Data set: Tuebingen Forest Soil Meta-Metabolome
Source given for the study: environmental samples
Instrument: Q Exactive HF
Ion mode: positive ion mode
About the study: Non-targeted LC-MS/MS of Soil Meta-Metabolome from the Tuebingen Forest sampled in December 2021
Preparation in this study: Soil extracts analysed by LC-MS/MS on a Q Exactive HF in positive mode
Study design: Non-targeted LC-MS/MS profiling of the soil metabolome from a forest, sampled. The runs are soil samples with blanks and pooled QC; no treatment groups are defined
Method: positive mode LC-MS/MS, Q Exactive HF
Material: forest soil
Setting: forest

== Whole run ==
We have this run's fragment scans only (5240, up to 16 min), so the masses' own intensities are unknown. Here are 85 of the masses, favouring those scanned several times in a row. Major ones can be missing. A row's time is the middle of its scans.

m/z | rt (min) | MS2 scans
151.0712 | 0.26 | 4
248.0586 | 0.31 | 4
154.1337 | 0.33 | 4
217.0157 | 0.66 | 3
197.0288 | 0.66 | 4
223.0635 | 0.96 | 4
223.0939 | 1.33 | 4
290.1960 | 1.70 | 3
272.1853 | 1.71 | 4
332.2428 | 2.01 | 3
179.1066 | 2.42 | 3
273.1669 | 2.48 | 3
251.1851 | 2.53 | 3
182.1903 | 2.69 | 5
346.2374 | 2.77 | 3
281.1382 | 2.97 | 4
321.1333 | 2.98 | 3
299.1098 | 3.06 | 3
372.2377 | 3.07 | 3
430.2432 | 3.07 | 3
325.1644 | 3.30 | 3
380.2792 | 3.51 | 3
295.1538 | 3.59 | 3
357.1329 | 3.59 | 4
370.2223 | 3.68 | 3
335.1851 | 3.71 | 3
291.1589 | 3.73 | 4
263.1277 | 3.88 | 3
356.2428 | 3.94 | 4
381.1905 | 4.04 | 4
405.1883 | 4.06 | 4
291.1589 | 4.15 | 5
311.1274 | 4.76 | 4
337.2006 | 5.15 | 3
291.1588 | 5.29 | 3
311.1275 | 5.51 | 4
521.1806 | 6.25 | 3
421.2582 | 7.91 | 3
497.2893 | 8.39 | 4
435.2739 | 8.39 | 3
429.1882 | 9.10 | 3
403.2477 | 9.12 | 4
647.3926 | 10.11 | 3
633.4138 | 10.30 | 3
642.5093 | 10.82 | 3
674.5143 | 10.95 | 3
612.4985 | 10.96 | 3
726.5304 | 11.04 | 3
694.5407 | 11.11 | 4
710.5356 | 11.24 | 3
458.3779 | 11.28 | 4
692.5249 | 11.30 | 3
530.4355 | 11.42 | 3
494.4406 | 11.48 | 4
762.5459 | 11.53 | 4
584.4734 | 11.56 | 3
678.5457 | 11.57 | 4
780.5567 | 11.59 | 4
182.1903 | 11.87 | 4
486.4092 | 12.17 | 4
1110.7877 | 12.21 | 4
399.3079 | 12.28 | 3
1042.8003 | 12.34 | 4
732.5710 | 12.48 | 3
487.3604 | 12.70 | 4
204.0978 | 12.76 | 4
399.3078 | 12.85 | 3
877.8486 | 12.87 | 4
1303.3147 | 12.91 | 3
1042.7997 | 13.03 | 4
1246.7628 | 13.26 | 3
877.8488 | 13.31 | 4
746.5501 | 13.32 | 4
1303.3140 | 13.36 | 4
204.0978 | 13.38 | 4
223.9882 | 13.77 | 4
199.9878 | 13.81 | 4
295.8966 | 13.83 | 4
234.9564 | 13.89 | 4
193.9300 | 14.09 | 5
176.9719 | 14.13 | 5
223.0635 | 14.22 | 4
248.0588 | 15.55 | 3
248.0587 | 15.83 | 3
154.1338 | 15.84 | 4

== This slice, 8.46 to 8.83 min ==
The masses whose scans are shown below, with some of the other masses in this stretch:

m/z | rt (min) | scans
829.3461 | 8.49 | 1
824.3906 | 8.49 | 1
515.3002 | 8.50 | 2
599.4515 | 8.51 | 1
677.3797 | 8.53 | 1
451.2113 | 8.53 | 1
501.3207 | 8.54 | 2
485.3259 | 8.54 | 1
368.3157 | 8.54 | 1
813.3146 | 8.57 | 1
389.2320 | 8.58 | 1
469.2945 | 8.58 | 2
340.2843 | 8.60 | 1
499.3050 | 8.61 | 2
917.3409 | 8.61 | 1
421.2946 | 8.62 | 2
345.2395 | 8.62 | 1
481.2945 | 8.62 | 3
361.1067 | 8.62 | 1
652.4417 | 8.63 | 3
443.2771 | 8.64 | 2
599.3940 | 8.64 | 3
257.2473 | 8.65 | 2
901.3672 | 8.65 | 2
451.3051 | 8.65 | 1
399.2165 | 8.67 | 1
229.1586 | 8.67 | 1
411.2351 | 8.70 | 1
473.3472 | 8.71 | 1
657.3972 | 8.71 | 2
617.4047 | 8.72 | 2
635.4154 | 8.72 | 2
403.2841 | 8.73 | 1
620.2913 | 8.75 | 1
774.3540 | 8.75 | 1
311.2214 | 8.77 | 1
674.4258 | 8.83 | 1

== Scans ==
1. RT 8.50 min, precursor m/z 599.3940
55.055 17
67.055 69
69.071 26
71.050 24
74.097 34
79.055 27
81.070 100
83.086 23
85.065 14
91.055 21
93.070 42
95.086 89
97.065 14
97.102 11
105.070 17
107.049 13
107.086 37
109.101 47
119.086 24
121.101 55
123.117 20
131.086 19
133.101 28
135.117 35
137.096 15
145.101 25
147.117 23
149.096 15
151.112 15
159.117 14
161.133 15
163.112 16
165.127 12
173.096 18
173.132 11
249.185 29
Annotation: Best ion formula, uncertain: C36H55O7+. Another ion of the same compound would help confirm this.
Peak assignments:
  55.055 C4H7+
  67.055 C5H7+
  69.071 C5H9+
  71.050 C4H7O+
  79.055 C6H7+
  81.070 C6H9+
  83.086 C6H11+
  85.065 C5H9O+
  91.055 C7H7+
  93.070 C7H9+
  95.086 C7H11+
  97.065 C6H9O+
  97.102 C7H13+
  105.070 C8H9+
  107.049 C7H7O+
  107.086 C8H11+
  109.101 C8H13+
  119.086 C9H11+
  123.117 C9H15+
  137.096 C9H13O+
  151.112 C10H15O+
  161.133 C12H17+
  163.112 C11H15O+
  165.127 C11H17O+
  173.096 C12H13O+
  249.185 C16H25O2+

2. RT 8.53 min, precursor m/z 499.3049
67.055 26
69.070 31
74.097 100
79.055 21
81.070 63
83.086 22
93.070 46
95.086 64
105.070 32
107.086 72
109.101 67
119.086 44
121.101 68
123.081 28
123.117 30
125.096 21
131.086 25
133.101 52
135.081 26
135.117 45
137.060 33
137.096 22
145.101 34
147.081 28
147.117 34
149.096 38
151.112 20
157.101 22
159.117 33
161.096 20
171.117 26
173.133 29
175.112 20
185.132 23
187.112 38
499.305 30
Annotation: Best ion formula, uncertain: C30H43O6+.
Peak assignments:
  67.055 C5H7+
  69.070 C5H9+
  79.055 C6H7+
  81.070 C6H9+
  83.086 C6H11+
  93.070 C7H9+
  95.086 C7H11+
  105.070 C8H9+
  107.086 C8H11+
  109.101 C8H13+
  119.086 C9H11+
  123.081 C8H11O+
  123.117 C9H15+
  125.096 C8H13O+
  135.081 C9H11O+
  137.060 C8H9O2+
  137.096 C9H13O+
  151.112 C10H15O+
  161.096 C11H13O+
  175.112 C12H15O+
  185.132 C14H17+
  187.112 C13H15O+
  499.305 C30H43O6+ (precursor)

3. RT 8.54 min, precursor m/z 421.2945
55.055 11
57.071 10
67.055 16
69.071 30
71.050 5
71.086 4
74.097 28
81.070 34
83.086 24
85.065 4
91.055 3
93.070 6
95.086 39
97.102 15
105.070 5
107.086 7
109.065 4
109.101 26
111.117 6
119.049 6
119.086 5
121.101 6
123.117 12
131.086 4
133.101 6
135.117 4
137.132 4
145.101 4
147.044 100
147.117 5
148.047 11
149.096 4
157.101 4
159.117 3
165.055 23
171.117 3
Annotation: [M+H]+ of C25H40O5; a weak lead is O=C(C=Cc1ccc(O)cc1)OC(CCCCCCO)CCCCCCCCCO or something close to it.
Possible structures for C25H40O5 [M+H]+ (probability):
  O=C(C=Cc1ccc(O)cc1)OC(CCCCCCO)CCCCCCCCCO, p=0.32
  not listed, p=0.68
Peak assignments:
  55.055 C4H7+
  57.071 C4H9+
  67.055 C5H7+
  69.071 C5H9+
  71.050 C4H7O+
  81.070 C6H9+
  83.086 C6H11+
  93.070 C7H9+
  95.086 C7H11+
  97.102 C7H13+
  105.070 C8H9+
  107.086 C8H11+
  109.101 C8H13+
  111.117 C8H15+
  119.049 C8H7O+
  119.086 C9H11+
  123.117 C9H15+
  137.132 C10H17+
  147.044 C9H7O2+
  165.055 C9H9O3+

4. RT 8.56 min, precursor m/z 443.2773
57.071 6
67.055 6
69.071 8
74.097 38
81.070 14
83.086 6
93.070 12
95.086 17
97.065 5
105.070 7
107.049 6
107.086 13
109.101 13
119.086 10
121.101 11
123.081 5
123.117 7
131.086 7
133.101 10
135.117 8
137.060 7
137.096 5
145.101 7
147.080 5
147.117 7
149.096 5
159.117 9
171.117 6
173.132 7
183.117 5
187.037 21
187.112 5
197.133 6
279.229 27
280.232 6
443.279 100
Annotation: Appears at about the same time as scan 3, and the two masses fit one molecule, C25H40O5, as [M+H]+ there and [M+Na]+ here. That would make the ion C25H40NaO5+.
Peak assignments:
  57.071 C4H9+
  67.055 C5H7+
  69.071 C5H9+
  81.070 C6H9+
  83.086 C6H11+
  93.070 C7H9+
  95.086 C7H11+
  97.065 C6H9O+
  105.070 C8H9+
  107.049 C7H7O+
  107.086 C8H11+
  109.101 C8H13+
  119.086 C9H11+
  123.081 C8H11O+
  123.117 C9H15+
  137.060 C8H9O2+
  137.096 C9H13O+
  183.117 C14H15+
  187.037 C9H8NaO3+
  187.112 C13H15O+
  197.133 C15H17+
  279.229 C16H32NaO2+
  443.279 C25H40NaO5+ (precursor)

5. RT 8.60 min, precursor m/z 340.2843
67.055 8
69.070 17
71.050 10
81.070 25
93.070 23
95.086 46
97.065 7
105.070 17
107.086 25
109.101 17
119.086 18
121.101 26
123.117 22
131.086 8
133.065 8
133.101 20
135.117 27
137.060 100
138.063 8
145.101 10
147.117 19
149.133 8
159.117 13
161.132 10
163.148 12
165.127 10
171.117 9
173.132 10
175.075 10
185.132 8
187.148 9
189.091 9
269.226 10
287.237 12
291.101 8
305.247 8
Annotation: Ion C20H38NO3+, likely [M+NH4]+ of C20H34O3; structure open.
Peak assignments:
  67.055 C5H7+
  69.070 C5H9+
  71.050 C4H7O+
  81.070 C6H9+
  93.070 C7H9+
  95.086 C7H11+
  97.065 C6H9O+
  105.070 C8H9+
  107.086 C8H11+
  109.101 C8H13+
  119.086 C9H11+
  123.117 C9H15+
  133.065 C9H9O+
  137.060 C8H9O2+
  149.133 C11H17+
  161.132 C12H17+
  163.148 C12H19+
  165.127 C11H17O+
  185.132 C14H17+
  187.148 C14H19+
  287.237 C20H31O+ loss of 2 H2O + NH3
  305.247 C20H33O2+ loss of H2O + NH3

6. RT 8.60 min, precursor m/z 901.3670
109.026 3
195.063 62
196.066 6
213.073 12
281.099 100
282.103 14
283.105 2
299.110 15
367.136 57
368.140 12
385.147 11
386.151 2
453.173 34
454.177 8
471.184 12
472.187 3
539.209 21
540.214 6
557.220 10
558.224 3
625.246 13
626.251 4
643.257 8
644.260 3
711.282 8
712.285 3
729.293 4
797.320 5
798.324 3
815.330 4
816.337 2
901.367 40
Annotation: Likely CC(O)CC(=O)OC(C)CC(=O)OC(C)CC(=O)OC(C)CC(=O)OC(C)CC(=O)OC(C)CC(=O)OC(C)CC(=O)OC(C)CC(=O)OC(C)CC(=O)OC(C)CC(=O)O (C40H62O21, [M+Na]+). Class: Carboxylic acids and derivatives.
Possible structures for C40H62O21 [M+Na]+ (probability):
  CC(O)CC(=O)OC(C)CC(=O)OC(C)CC(=O)OC(C)CC(=O)OC(C)CC(=O)OC(C)CC(=O)OC(C)CC(=O)OC(C)CC(=O)OC(C)CC(=O)OC(C)CC(=O)O, p=0.76
  not listed, p=0.24
Peak assignments:
  195.063 C8H12NaO4+
  213.073 C8H14NaO5+
  281.099 C12H18NaO6+
  299.110 C12H20NaO7+
  367.136 C16H24NaO8+
  385.147 C16H26NaO9+
  453.173 C20H30NaO10+
  471.184 C20H32NaO11+
  539.209 C24H36NaO12+
  557.220 C24H38NaO13+
  625.246 C28H42NaO14+
  643.257 C28H44NaO15+
  729.293 C32H50NaO17+
  797.320 C36H54NaO18+
  901.367 C40H62NaO21+ (precursor)

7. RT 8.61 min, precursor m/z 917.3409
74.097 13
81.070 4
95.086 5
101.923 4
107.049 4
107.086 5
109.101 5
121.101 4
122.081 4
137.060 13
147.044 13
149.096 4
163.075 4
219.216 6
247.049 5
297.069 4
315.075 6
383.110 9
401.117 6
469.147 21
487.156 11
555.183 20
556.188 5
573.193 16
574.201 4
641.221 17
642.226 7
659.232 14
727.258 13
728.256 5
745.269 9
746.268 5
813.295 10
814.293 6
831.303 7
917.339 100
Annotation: Elutes with scan 6, and together they fit one molecule, C40H62O21, as [M+Na]+ there and [M+K]+ here. Going by this scan only: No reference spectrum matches. Formula: undetermined. Fragments with one fitting formula: 122.081 C4H12NO3+, 109.101 C8H13+, 107.086 C8H11+, 107.049 C7H7O+, 95.086 C7H11+, 81.070 C6H9+, 74.097 C4H12N+.

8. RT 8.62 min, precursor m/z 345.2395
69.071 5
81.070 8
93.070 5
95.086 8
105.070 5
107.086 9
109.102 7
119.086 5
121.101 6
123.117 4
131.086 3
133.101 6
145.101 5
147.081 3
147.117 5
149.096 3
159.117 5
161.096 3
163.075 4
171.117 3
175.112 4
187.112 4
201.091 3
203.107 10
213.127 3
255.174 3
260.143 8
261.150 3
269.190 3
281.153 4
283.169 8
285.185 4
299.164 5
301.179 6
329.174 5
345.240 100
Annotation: Comes out with scan 5, and together they fit one molecule, C20H34O3, as [M+NH4]+ there and [M+Na]+ here. So this ion is probably C20H34NaO3+.
Peak assignments:
  69.071 C5H9+
  81.070 C6H9+
  93.070 C7H9+
  95.086 C7H11+
  105.070 C8H9+
  107.086 C8H11+
  109.102 C8H13+
  119.086 C9H11+
  123.117 C9H15+
  161.096 C11H13O+
  163.075 C10H11O2+
  175.112 C12H15O+
  187.112 C13H15O+
  345.240 C20H34NaO3+ (precursor)

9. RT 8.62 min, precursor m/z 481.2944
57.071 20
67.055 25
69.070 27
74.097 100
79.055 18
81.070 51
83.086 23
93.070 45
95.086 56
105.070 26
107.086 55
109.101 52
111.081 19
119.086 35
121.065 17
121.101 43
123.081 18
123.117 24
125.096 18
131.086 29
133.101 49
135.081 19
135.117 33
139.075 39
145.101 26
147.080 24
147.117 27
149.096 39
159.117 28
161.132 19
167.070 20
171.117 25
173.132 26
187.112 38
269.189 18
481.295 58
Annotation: Best ion formula, uncertain: C30H41O5+.
Peak assignments:
  57.071 C4H9+
  67.055 C5H7+
  69.070 C5H9+
  79.055 C6H7+
  81.070 C6H9+
  83.086 C6H11+
  93.070 C7H9+
  95.086 C7H11+
  105.070 C8H9+
  107.086 C8H11+
  109.101 C8H13+
  111.081 C7H11O+
  119.086 C9H11+
  121.065 C8H9O+
  123.081 C8H11O+
  123.117 C9H15+
  125.096 C8H13O+
  135.081 C9H11O+
  139.075 C8H11O2+
  161.132 C12H17+
  167.070 C9H11O3+
  187.112 C13H15O+
  481.295 C30H41O5+ (precursor)

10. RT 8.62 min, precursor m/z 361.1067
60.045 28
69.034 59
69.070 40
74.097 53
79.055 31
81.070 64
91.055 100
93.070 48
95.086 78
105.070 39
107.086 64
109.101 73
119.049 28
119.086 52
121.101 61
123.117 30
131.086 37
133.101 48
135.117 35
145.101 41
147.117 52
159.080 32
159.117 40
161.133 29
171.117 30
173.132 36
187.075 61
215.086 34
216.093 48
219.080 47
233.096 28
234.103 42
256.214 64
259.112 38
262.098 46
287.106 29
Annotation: Best ion formula, uncertain: C22H17O5+.
Peak assignments:
  69.034 C4H5O+
  79.055 C6H7+
  81.070 C6H9+
  91.055 C7H7+
  93.070 C7H9+
  105.070 C8H9+
  119.049 C8H7O+
  159.080 C11H11O+
  187.075 C12H11O2+
  215.086 C17H11+
  216.093 C17H12+•
  219.080 C16H11O+
  233.096 C17H13O+
  234.103 C17H14O+•
  259.112 C19H15O+
  262.098 C18H14O2+•
  287.106 C20H15O2+ loss of C2H2O3

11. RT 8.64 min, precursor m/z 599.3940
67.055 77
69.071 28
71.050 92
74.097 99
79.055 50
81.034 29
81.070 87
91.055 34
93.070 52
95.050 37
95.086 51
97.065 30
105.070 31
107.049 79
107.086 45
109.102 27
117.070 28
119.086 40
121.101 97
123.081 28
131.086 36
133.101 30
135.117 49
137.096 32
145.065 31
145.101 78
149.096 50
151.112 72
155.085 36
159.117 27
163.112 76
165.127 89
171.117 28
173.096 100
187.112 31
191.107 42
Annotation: Best ion formula, uncertain: C36H55O7+. Another ion of the same compound would help confirm this.
Peak assignments:
  67.055 C5H7+
  69.071 C5H9+
  71.050 C4H7O+
  79.055 C6H7+
  81.034 C5H5O+
  81.070 C6H9+
  91.055 C7H7+
  93.070 C7H9+
  95.050 C6H7O+
  95.086 C7H11+
  97.065 C6H9O+
  105.070 C8H9+
  107.049 C7H7O+
  107.086 C8H11+
  109.102 C8H13+
  117.070 C9H9+
  119.086 C9H11+
  123.081 C8H11O+
  137.096 C9H13O+
  145.065 C10H9O+
  151.112 C10H15O+
  155.085 C12H11+
  163.112 C11H15O+
  165.127 C11H17O+
  173.096 C12H13O+
  187.112 C13H15O+
  191.107 C12H15O2+

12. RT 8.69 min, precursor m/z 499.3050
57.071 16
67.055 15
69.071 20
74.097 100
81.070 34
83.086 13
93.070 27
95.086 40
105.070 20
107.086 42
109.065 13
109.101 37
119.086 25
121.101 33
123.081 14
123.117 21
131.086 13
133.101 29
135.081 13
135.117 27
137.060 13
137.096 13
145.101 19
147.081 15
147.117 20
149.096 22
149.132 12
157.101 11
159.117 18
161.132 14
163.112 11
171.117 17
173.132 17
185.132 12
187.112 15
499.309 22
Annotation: Best ion formula, uncertain: C30H43O6+.
Peak assignments:
  57.071 C4H9+
  67.055 C5H7+
  69.071 C5H9+
  81.070 C6H9+
  83.086 C6H11+
  93.070 C7H9+
  95.086 C7H11+
  105.070 C8H9+
  107.086 C8H11+
  109.065 C7H9O+
  109.101 C8H13+
  119.086 C9H11+
  123.081 C8H11O+
  123.117 C9H15+
  135.081 C9H11O+
  137.060 C8H9O2+
  137.096 C9H13O+
  149.132 C11H17+
  161.132 C12H17+
  163.112 C11H15O+
  185.132 C14H17+
  187.112 C13H15O+
  499.309 C30H43O6+ (precursor)

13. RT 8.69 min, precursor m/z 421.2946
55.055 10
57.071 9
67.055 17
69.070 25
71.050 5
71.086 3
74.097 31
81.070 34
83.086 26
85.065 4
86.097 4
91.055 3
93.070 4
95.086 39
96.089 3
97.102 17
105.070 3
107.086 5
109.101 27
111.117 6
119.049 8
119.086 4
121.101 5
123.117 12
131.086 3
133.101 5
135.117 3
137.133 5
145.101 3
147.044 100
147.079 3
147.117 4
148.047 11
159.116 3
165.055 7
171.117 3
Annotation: [M+H]+ of C25H40O5; a weak lead is O=C(C=Cc1ccc(O)cc1)OC(CCCCCCO)CCCCCCCCCO or something close to it.
Possible structures for C25H40O5 [M+H]+ (probability):
  O=C(C=Cc1ccc(O)cc1)OC(CCCCCCO)CCCCCCCCCO, p=0.32
  not listed, p=0.68
Peak assignments:
  55.055 C4H7+
  57.071 C4H9+
  67.055 C5H7+
  69.070 C5H9+
  71.050 C4H7O+
  81.070 C6H9+
  83.086 C6H11+
  93.070 C7H9+
  95.086 C7H11+
  97.102 C7H13+
  107.086 C8H11+
  109.101 C8H13+
  111.117 C8H15+
  119.049 C8H7O+
  123.117 C9H15+
  137.133 C10H17+
  147.044 C9H7O2+
  165.055 C9H9O3+

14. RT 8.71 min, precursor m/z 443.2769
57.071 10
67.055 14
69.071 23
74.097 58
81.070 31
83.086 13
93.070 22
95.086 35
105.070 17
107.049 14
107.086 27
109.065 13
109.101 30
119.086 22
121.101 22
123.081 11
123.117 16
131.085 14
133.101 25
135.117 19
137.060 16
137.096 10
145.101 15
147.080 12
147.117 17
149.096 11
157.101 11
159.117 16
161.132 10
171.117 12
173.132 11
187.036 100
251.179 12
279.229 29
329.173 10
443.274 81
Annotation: Appears at about the same time as scan 3, and the two masses fit one molecule, C25H40O5, as [M+H]+ there and [M+Na]+ here. From this scan alone: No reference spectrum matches. Formula: undetermined. Fragments with one fitting formula: 161.132 C12H17+, 137.096 C9H13O+, 123.117 C9H15+, 123.081 C8H11O+, 119.086 C9H11+, 109.101 C8H13+, 109.065 C7H9O+, 107.086 C8H11+, 107.049 C7H7O+, 105.070 C8H9+, 95.086 C7H11+, 93.070 C7H9+, 83.086 C6H11+, 81.070 C6H9+.

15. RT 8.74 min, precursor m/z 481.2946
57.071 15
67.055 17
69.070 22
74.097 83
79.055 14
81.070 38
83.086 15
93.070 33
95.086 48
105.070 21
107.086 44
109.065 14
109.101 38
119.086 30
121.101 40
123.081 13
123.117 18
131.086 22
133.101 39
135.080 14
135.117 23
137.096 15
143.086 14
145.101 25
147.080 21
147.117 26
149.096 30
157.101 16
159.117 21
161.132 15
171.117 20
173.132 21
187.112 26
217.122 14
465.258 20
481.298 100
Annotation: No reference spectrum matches. Formula: undetermined. Fragments with one fitting formula: 161.132 C12H17+, 143.086 C11H11+, 137.096 C9H13O+, 135.080 C9H11O+, 123.117 C9H15+, 123.081 C8H11O+, 119.086 C9H11+, 109.101 C8H13+, 109.065 C7H9O+, 107.086 C8H11+, 105.070 C8H9+, 95.086 C7H11+, 93.070 C7H9+, 83.086 C6H11+, 81.070 C6H9+, 79.055 C6H7+.

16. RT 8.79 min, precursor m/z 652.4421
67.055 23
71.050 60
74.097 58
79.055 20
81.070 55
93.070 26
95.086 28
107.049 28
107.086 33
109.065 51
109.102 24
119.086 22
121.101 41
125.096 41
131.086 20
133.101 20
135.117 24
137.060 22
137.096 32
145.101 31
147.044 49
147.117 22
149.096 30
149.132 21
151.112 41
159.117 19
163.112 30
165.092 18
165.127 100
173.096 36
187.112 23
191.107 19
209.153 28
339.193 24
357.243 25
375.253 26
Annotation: The ion is C36H62NO9+.
Peak assignments:
  67.055 C5H7+
  71.050 C4H7O+
  79.055 C6H7+
  81.070 C6H9+
  93.070 C7H9+
  95.086 C7H11+
  107.049 C7H7O+
  107.086 C8H11+
  109.065 C7H9O+
  109.102 C8H13+
  119.086 C9H11+
  125.096 C8H13O+
  137.060 C8H9O2+
  137.096 C9H13O+
  147.044 C9H7O2+
  149.132 C11H17+
  151.112 C10H15O+
  163.112 C11H15O+
  165.092 C10H13O2+
  165.127 C11H17O+
  173.096 C12H13O+
  187.112 C13H15O+
  191.107 C12H15O2+
  209.153 C13H21O2+
  357.243 C23H33O3+
  375.253 C23H35O4+

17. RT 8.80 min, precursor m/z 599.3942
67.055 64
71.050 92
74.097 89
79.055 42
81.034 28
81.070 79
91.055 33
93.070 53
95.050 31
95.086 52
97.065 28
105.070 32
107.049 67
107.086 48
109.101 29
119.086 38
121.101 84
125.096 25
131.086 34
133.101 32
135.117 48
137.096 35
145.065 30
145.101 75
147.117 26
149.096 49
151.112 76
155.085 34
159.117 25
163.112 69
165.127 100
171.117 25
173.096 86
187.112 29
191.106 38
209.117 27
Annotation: Best ion formula, uncertain: C36H55O7+. Another ion of the same compound would help confirm this.
Peak assignments:
  67.055 C5H7+
  71.050 C4H7O+
  79.055 C6H7+
  81.034 C5H5O+
  81.070 C6H9+
  91.055 C7H7+
  93.070 C7H9+
  95.050 C6H7O+
  95.086 C7H11+
  97.065 C6H9O+
  105.070 C8H9+
  107.049 C7H7O+
  107.086 C8H11+
  109.101 C8H13+
  119.086 C9H11+
  125.096 C8H13O+
  137.096 C9H13O+
  145.065 C10H9O+
  151.112 C10H15O+
  155.085 C12H11+
  163.112 C11H15O+
  165.127 C11H17O+
  173.096 C12H13O+
  187.112 C13H15O+
  191.106 C12H15O2+
  209.117 C12H17O3+

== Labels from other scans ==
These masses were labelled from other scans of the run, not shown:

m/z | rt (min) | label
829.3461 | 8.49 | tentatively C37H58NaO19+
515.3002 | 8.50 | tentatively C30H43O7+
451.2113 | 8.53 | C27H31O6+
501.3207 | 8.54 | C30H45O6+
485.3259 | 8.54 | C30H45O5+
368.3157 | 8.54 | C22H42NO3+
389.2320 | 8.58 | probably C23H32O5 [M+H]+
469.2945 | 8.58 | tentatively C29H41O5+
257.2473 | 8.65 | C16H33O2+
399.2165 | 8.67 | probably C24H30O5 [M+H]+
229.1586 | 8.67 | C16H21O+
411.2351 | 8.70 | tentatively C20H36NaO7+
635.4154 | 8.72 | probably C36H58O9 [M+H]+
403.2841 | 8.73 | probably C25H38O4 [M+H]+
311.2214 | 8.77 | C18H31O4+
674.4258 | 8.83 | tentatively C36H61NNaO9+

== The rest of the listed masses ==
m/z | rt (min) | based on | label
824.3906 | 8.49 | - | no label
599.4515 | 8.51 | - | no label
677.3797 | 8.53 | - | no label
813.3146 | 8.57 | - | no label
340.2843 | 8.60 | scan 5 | probably C20H34O3 [M+NH4]+
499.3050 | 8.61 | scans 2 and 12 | tentatively C30H43O6+
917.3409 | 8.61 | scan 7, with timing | probably [M+K]+ of the molecule that gives 901.3672 (C40H62O21)
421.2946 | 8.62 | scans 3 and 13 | tentatively O=C(C=Cc1ccc(O)cc1)OC(CCCCCCO)CCCCCCCCCO or an isomer, C25H40O5 [M+H]+
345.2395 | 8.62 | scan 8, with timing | probably [M+Na]+ of the molecule that gives 340.2843 (C20H34O3)
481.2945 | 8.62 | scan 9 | tentatively C30H41O5+
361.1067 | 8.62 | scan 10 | tentatively C22H17O5+
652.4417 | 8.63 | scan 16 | C36H62NO9+
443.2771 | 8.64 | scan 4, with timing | probably [M+Na]+ of the molecule that gives 421.2946 (tentatively O=C(C=Cc1ccc(O)cc1)OC(CCCCCCO)CCCCCCCCCO or an isomer)
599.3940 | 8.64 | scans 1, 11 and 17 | tentatively C36H55O7+
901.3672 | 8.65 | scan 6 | likely CC(O)CC(=O)OC(C)CC(=O)OC(C)CC(=O)OC(C)CC(=O)OC(C)CC(=O)OC(C)CC(=O)OC(C)CC(=O)OC(C)CC(=O)OC(C)CC(=O)OC(C)CC(=O)O, C40H62O21 [M+Na]+
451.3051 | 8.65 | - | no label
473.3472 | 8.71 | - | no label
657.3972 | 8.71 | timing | probably [M+Na]+ of the molecule that gives 635.4154 (C36H58O9)
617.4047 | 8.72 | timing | probably [M+H-H2O]+ of the molecule that gives 635.4154 (C36H58O9)
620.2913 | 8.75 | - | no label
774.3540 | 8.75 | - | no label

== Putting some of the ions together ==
- At 8.60 min, 2 masses probably come from one molecule, C20H34O3: 340.2843 [M+NH4]+ and 345.2395 [M+Na]+.
- At 8.62 min, 2 masses probably come from one molecule, tentatively O=C(C=Cc1ccc(O)cc1)OC(CCCCCCO)CCCCCCCCCO or an isomer (C25H40O5): 421.2946 [M+H]+ and 443.2771 [M+Na]+.
- At 8.65 min, 2 masses probably come from one molecule, likely CC(O)CC(=O)OC(C)CC(=O)OC(C)CC(=O)OC(C)CC(=O)OC(C)CC(=O)OC(C)CC(=O)OC(C)CC(=O)OC(C)CC(=O)OC(C)CC(=O)OC(C)CC(=O)O (C40H62O21): 901.3672 [M+Na]+ and 917.3409 [M+K]+.
- At 8.72 min, 3 masses probably come from one molecule, C36H58O9: 635.4154 [M+H]+, 657.3972 [M+Na]+ and 617.4047 [M+H-H2O]+.